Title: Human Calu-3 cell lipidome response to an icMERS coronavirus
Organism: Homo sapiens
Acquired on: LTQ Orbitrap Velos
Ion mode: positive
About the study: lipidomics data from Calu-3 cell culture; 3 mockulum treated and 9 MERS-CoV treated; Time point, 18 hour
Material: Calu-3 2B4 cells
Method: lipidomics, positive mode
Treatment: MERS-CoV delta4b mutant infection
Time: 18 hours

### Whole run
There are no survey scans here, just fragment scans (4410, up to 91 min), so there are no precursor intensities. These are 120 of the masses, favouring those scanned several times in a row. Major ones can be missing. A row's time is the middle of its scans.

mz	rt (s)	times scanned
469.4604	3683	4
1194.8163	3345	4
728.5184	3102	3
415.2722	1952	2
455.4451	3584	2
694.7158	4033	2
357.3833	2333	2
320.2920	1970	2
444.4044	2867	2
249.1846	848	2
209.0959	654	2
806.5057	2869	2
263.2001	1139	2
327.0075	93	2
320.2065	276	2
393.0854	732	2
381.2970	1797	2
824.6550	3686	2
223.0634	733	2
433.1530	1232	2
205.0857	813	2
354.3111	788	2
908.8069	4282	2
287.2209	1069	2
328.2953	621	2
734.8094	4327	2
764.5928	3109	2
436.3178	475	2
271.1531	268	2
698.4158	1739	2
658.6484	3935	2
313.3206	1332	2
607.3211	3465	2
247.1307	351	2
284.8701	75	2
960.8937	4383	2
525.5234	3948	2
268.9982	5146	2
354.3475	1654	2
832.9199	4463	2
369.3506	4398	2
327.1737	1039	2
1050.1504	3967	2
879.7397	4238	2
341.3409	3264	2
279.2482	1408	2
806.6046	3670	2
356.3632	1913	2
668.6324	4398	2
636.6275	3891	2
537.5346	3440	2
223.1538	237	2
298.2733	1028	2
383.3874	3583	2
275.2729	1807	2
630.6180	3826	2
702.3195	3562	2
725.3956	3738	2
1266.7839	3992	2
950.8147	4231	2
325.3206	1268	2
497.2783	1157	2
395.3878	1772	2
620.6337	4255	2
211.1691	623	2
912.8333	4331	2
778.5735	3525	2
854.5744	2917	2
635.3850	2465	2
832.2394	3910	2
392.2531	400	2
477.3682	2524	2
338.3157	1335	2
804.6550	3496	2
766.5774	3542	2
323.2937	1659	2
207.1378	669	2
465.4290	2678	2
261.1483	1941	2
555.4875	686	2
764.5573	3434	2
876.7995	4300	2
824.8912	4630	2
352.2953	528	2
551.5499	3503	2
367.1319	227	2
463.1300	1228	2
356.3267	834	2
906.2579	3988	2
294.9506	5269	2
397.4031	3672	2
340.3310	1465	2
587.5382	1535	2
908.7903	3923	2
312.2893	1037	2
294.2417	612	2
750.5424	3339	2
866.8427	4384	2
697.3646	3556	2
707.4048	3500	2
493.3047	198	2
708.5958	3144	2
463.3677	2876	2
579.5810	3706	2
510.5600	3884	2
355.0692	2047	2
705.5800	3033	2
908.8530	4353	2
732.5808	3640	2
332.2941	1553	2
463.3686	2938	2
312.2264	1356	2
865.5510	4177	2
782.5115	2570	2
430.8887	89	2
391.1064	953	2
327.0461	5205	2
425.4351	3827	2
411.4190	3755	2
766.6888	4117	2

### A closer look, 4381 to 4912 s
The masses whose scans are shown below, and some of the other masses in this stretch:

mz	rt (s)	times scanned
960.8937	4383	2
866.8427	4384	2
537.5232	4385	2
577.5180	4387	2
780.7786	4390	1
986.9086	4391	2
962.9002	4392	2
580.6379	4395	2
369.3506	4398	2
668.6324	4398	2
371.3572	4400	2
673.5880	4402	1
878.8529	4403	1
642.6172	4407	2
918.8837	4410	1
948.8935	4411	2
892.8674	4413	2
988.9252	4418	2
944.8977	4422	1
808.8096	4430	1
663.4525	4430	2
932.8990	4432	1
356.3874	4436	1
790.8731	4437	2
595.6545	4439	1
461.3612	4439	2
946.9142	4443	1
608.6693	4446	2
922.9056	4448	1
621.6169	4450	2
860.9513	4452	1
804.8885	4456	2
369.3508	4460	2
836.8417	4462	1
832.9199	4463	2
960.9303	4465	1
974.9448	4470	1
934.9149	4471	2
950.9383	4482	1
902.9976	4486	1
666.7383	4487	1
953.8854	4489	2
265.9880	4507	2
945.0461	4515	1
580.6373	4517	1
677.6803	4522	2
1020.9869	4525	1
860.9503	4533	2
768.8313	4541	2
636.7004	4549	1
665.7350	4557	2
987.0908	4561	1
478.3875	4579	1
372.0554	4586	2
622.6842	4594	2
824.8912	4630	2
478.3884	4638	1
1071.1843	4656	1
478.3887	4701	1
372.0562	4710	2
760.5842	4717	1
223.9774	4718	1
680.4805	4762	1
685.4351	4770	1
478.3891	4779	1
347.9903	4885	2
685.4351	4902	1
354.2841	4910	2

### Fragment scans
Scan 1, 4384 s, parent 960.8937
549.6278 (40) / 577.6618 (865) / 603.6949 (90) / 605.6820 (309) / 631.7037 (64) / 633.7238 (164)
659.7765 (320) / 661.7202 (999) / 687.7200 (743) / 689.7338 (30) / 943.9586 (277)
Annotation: The ion is C61H118NO6+.

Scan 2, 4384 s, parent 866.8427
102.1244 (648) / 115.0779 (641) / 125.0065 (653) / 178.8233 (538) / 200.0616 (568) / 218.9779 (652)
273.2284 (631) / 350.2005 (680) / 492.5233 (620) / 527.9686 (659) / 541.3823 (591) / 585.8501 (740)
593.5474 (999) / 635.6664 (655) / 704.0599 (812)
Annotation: Best ion formula, uncertain: C55H110NO5+. The selected precursor is its M+2 isotope peak.

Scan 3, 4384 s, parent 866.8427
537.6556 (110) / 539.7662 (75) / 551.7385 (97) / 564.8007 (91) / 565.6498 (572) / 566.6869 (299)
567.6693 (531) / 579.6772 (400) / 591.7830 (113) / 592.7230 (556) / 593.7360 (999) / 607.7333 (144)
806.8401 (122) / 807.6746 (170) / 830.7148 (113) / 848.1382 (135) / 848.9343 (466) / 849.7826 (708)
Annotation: Best ion formula, uncertain: C55H110NO5+. The selected precursor is its M+2 isotope peak.

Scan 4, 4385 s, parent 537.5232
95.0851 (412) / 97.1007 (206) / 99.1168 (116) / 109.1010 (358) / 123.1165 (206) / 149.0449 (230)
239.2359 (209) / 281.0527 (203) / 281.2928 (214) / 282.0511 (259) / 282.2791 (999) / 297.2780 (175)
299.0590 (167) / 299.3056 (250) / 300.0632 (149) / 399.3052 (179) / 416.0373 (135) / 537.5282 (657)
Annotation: Fragments with one fitting formula: 123.1165 C9H15+, 109.1010 C8H13+, 99.1168 C7H15+, 97.1007 C7H13+, 95.0851 C7H11+.

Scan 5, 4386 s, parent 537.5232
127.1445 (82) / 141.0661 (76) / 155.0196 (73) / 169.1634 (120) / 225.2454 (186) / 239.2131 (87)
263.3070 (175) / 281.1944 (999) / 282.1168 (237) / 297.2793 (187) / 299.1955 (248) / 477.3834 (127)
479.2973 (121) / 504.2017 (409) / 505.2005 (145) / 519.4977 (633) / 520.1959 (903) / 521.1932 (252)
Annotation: Fragments with one fitting formula: 141.0661 C6H9N2O2+.

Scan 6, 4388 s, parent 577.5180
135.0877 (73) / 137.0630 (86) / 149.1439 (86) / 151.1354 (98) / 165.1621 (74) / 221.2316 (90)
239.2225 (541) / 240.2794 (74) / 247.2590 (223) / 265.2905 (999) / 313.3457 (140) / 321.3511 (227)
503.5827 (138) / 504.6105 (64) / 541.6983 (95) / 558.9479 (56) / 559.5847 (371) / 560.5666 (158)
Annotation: Best ion formula, uncertain: C37H69O4+. A better scan would help confirm this.

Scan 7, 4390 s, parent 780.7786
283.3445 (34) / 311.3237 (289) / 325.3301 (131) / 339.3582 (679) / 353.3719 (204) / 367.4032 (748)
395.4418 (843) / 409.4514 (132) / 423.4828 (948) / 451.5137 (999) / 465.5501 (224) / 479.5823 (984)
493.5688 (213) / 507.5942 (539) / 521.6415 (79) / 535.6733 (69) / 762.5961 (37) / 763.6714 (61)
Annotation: Best ion formula, uncertain: C50H102NO4+. A better scan would help confirm this.

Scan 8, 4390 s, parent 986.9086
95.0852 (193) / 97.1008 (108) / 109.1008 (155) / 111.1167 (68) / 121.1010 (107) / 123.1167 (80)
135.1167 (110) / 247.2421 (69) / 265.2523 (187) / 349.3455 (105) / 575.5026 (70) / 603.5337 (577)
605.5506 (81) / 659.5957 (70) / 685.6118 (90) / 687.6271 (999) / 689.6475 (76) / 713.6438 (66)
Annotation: Level 3: TG 60:3 | C63H116O6 | [M+NH4]+. Sum composition; the individual chains are not resolved.

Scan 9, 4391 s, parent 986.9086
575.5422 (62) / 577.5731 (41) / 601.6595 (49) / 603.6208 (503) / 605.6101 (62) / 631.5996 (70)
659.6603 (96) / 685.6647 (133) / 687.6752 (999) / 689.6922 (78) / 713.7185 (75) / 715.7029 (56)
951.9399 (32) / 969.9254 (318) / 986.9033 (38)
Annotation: Best ion formula, uncertain: C63H120NO6+.

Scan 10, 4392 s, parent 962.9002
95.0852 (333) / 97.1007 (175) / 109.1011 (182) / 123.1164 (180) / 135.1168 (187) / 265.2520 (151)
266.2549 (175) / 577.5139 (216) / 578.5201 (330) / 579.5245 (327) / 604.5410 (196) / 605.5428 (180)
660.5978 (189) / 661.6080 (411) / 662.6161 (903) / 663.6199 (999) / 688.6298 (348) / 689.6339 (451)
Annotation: Best ion formula, uncertain: C61H118NO6+. The selected precursor is its M+2 isotope peak.

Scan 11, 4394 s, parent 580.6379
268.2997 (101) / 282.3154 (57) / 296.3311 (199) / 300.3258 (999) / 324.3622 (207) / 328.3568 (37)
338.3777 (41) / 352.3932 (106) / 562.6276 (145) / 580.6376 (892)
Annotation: Fragment formulas: 562.6276 C39H80N+, 324.3622 C22H46N+, 300.3258 C19H42NO+, 296.3311 C20H42N+. C39H82NO+; most likely C39H81NO as [M+H]+. No structure assigned. Class: Organonitrogen compounds.

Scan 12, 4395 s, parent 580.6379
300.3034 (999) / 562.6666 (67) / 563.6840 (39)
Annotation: The ion is C39H82NO+. A better scan would help confirm this. Some main peaks are unassigned, so the spectrum may be mixed.

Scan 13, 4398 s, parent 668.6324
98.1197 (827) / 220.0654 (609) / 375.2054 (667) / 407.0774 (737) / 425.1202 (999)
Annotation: The ion is C45H82NO2+. A better scan would help confirm this.

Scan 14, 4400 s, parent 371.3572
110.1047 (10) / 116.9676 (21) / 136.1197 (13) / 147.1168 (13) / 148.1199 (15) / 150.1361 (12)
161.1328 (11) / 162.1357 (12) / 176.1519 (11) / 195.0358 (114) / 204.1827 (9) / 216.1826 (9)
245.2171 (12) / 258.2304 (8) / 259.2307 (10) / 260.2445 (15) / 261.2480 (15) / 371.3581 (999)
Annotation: Fragments with one fitting formula: 161.1328 C12H17+, 147.1168 C11H15+.

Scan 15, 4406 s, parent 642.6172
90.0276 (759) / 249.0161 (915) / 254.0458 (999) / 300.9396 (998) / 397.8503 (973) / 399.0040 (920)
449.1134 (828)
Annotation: Best ion formula, uncertain: C43H80NO2+.

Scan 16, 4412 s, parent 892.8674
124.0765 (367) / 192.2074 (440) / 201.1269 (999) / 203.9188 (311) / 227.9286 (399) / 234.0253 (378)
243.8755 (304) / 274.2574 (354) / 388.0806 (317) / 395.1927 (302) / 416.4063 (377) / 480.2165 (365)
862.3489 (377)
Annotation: Best ion formula, uncertain: C57H114NO5+.

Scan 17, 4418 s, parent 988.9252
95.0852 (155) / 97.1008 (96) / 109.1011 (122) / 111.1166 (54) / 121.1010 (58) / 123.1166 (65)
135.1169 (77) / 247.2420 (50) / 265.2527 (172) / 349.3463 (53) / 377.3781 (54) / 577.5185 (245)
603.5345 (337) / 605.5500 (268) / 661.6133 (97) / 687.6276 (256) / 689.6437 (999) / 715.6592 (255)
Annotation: Fragment formulas: 715.6592 C47H87O4+, 689.6437 C45H85O4+, 687.6276 C45H83O4+, 605.5500 C39H73O4+, 603.5345 C39H71O4+, 577.5185 C37H69O4+. Lipid: TG 60:2 (C63H118O6, [M+NH4]+). Only the total of carbons and double bonds is known.

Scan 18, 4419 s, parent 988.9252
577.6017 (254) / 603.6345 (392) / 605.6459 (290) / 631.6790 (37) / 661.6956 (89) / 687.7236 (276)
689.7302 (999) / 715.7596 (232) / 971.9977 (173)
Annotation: Best ion formula, uncertain: C63H122NO6+.

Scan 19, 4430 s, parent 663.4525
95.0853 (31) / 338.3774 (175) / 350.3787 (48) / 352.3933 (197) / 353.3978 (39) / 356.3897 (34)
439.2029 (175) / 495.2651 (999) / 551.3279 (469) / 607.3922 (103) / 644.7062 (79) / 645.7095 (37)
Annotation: Tentatively Tris(2,4-di-tert-butylphenyl)phosphate, CC(C)(C)c1ccc(OP(=O)(Oc2ccc(C(C)(C)C)cc2C(C)(C)C)Oc2ccc(C(C)(C)C)cc2C(C)(C)C)c(C(C)(C)C)c1 (C42H63O4P, [M+H]+).
Chance of each structure for C42H63O4P [M+H]+: Tris(2,4-di-tert-butylphenyl)phosphate, CC(C)(C)c1ccc(OP(=O)(Oc2ccc(C(C)(C)C)cc2C(C)(C)C)Oc2ccc(C(C)(C)C)cc2C(C)(C)C)c(C(C)(C)C)c1 0.62 | not listed 0.38

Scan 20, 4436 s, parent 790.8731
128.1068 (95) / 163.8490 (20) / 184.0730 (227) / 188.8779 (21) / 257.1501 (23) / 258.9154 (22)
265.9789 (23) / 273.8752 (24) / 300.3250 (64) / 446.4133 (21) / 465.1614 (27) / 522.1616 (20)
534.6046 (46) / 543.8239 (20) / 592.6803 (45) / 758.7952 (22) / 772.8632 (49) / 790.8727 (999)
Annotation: Mass differences fit H2O to 772.8632. Fragments with one fitting formula: 128.1068 C7H14NO+.

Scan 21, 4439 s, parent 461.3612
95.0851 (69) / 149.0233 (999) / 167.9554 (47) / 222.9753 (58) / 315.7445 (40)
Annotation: Assigned product ions: 149.0233 C8H5O3+, 95.0851 C7H11+. C29H49O4+; most likely C29H48O4 as [M+H]+. No structure assigned. Class: Benzene and substituted derivatives.
Chance of each structure for C29H48O4 [M+H]+: 1-O-decyl 2-O-undecyl benzene-1,2-dicarboxylate, CCCCCCCCCCCOC(=O)c1ccccc1C(=O)OCCCCCCCCCC 0.27 | 1-O-decyl 2-O-(9-methyldecyl) benzene-1,2-dicarboxylate, CCCCCCCCCCOC(=O)c1ccccc1C(=O)OCCCCCCCCC(C)C 0.05 | 1-O-hexadecyl 2-O-(3-methylbutyl) benzene-1,2-dicarboxylate, CCCCCCCCCCCCCCCCOC(=O)c1ccccc1C(=O)OCCC(C)C 0.04 | CCCCCCCCCCCCCCOC(=O)c1ccccc1C(=O)OC(C)CCC(C)C 0.04 | 2-O-(8-methylnonyl) 1-O-undecyl benzene-1,2-dicarboxylate, CCCCCCCCCCCOC(=O)c1ccccc1C(=O)OCCCCCCCC(C)C 0.03 | not listed 0.57

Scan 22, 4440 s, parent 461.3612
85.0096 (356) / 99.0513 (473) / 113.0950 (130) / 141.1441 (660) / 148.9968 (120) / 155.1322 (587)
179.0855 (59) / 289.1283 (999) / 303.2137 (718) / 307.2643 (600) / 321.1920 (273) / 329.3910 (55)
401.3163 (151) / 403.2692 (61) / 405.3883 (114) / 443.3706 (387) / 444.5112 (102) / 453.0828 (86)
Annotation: Best ion formula, uncertain: C29H49O4+. A better scan would help confirm this. Some main peaks are unassigned, so the spectrum may be mixed.

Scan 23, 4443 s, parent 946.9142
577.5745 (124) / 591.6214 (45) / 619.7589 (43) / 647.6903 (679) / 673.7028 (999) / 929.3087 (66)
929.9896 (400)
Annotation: Best ion formula, uncertain: C61H120NO5+. A better scan would help confirm this.

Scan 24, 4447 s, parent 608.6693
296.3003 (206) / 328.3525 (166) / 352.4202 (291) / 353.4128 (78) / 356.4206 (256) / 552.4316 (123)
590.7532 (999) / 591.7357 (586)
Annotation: Likely inorganic or metal-containing ion.

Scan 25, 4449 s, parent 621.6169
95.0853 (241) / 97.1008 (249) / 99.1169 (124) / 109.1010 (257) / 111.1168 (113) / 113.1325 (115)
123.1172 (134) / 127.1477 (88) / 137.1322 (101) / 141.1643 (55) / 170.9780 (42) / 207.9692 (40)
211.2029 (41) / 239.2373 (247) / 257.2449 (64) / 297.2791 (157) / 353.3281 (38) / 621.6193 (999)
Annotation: Ranked ion formulas (unconfirmed): C41H81O3+ 0.86. Top candidate: [M+H]+ of C41H80O3. Under C41H81O3+: assigned product ions: 109.1010 C8H13+, 97.1008 C7H13+.

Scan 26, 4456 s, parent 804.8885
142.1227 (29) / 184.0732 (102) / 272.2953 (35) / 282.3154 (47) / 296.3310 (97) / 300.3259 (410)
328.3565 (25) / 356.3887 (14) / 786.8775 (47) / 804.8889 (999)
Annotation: Mass differences fit H2O to 786.8775. Fragments with one fitting formula: 142.1227 C8H16NO+.

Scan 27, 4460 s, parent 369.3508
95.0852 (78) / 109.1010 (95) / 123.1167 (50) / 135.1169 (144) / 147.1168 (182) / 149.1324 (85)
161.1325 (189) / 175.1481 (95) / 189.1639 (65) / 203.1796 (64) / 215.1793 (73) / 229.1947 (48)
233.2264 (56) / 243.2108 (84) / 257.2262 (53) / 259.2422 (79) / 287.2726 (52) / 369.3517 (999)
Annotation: Fragment formulas: 175.1481 C13H19+, 161.1325 C12H17+, 149.1324 C11H17+, 147.1168 C11H15+, 135.1169 C10H15+, 109.1010 C8H13+. The ion is C27H45+. Class: Steroids and steroid derivatives.

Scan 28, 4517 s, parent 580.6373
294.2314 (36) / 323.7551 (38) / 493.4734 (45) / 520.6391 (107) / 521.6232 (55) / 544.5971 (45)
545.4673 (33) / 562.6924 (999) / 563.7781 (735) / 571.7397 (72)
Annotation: Likely inorganic or metal-containing ion.

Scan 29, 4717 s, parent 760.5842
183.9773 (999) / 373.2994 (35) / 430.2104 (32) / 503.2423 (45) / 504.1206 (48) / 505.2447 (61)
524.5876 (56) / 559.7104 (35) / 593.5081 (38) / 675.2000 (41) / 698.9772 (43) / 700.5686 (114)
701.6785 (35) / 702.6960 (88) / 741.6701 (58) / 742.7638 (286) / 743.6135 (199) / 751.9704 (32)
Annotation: The ion is C42H83NO8P+. Class: Glycerophospholipids.

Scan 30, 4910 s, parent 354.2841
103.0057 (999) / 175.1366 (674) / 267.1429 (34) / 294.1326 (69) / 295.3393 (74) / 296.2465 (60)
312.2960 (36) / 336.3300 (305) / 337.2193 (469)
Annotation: Best ion formula, uncertain: C17H40NO6+. The call may need more than this one scan.

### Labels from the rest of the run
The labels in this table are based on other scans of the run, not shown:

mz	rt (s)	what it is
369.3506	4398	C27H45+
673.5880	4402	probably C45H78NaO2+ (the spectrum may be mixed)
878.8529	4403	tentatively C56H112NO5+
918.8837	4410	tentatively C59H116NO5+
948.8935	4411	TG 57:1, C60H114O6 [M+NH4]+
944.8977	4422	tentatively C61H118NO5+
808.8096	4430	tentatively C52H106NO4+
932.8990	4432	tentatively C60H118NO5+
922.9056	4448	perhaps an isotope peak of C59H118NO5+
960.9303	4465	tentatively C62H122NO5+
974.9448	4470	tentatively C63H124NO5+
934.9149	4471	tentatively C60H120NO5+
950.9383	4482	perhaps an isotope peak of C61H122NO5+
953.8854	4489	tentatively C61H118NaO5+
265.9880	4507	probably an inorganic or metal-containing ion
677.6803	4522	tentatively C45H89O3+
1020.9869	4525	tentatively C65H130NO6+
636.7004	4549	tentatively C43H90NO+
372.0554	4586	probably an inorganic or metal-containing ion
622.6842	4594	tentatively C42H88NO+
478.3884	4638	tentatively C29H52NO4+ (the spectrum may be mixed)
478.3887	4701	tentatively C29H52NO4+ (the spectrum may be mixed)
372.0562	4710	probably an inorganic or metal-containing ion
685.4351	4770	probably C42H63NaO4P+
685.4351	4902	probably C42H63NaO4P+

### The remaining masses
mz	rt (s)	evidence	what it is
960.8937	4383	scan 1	probably C61H118NO6+
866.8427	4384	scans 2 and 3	perhaps an isotope peak of C55H110NO5+
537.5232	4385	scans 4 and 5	no label
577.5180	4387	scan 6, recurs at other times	tentatively C37H69O4+ (perhaps background, or a peak's tail)
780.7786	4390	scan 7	tentatively C50H102NO4+
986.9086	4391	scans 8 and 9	TG 60:3, C63H116O6 [M+NH4]+
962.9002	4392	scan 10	perhaps an isotope peak of C61H118NO6+
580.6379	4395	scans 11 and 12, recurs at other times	probably C39H81NO [M+H]+ (perhaps background, or a peak's tail)
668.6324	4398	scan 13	probably C45H82NO2+
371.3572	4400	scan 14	no label
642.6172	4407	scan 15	tentatively C43H80NO2+
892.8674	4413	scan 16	tentatively C57H114NO5+
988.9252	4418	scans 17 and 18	TG 60:2, C63H118O6 [M+NH4]+
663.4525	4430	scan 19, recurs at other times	tentatively Tris(2,4-di-tert-butylphenyl)phosphate, C42H63O4P [M+H]+, usually a lab contaminant (perhaps background, or a peak's tail)
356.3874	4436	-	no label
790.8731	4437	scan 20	no label
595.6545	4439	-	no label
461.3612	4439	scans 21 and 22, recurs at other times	probably C29H48O4 [M+H]+ (perhaps background, or a peak's tail)
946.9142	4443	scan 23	tentatively C61H120NO5+
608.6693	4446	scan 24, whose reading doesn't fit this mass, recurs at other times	no label (perhaps background, or a peak's tail)
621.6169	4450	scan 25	no label
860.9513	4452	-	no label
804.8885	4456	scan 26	no label
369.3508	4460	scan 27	C27H45+
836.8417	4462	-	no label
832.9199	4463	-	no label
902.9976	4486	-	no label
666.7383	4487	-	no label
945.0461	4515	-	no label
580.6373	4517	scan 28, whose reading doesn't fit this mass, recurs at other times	no label (perhaps background, or a peak's tail)
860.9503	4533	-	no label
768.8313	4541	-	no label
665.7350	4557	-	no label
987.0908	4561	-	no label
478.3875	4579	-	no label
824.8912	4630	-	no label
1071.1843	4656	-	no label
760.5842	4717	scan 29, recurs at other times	C42H83NO8P+ (perhaps background, or a peak's tail)
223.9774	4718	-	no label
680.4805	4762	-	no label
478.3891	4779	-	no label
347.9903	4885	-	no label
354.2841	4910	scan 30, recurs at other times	tentatively C17H40NO6+ (perhaps background, or a peak's tail)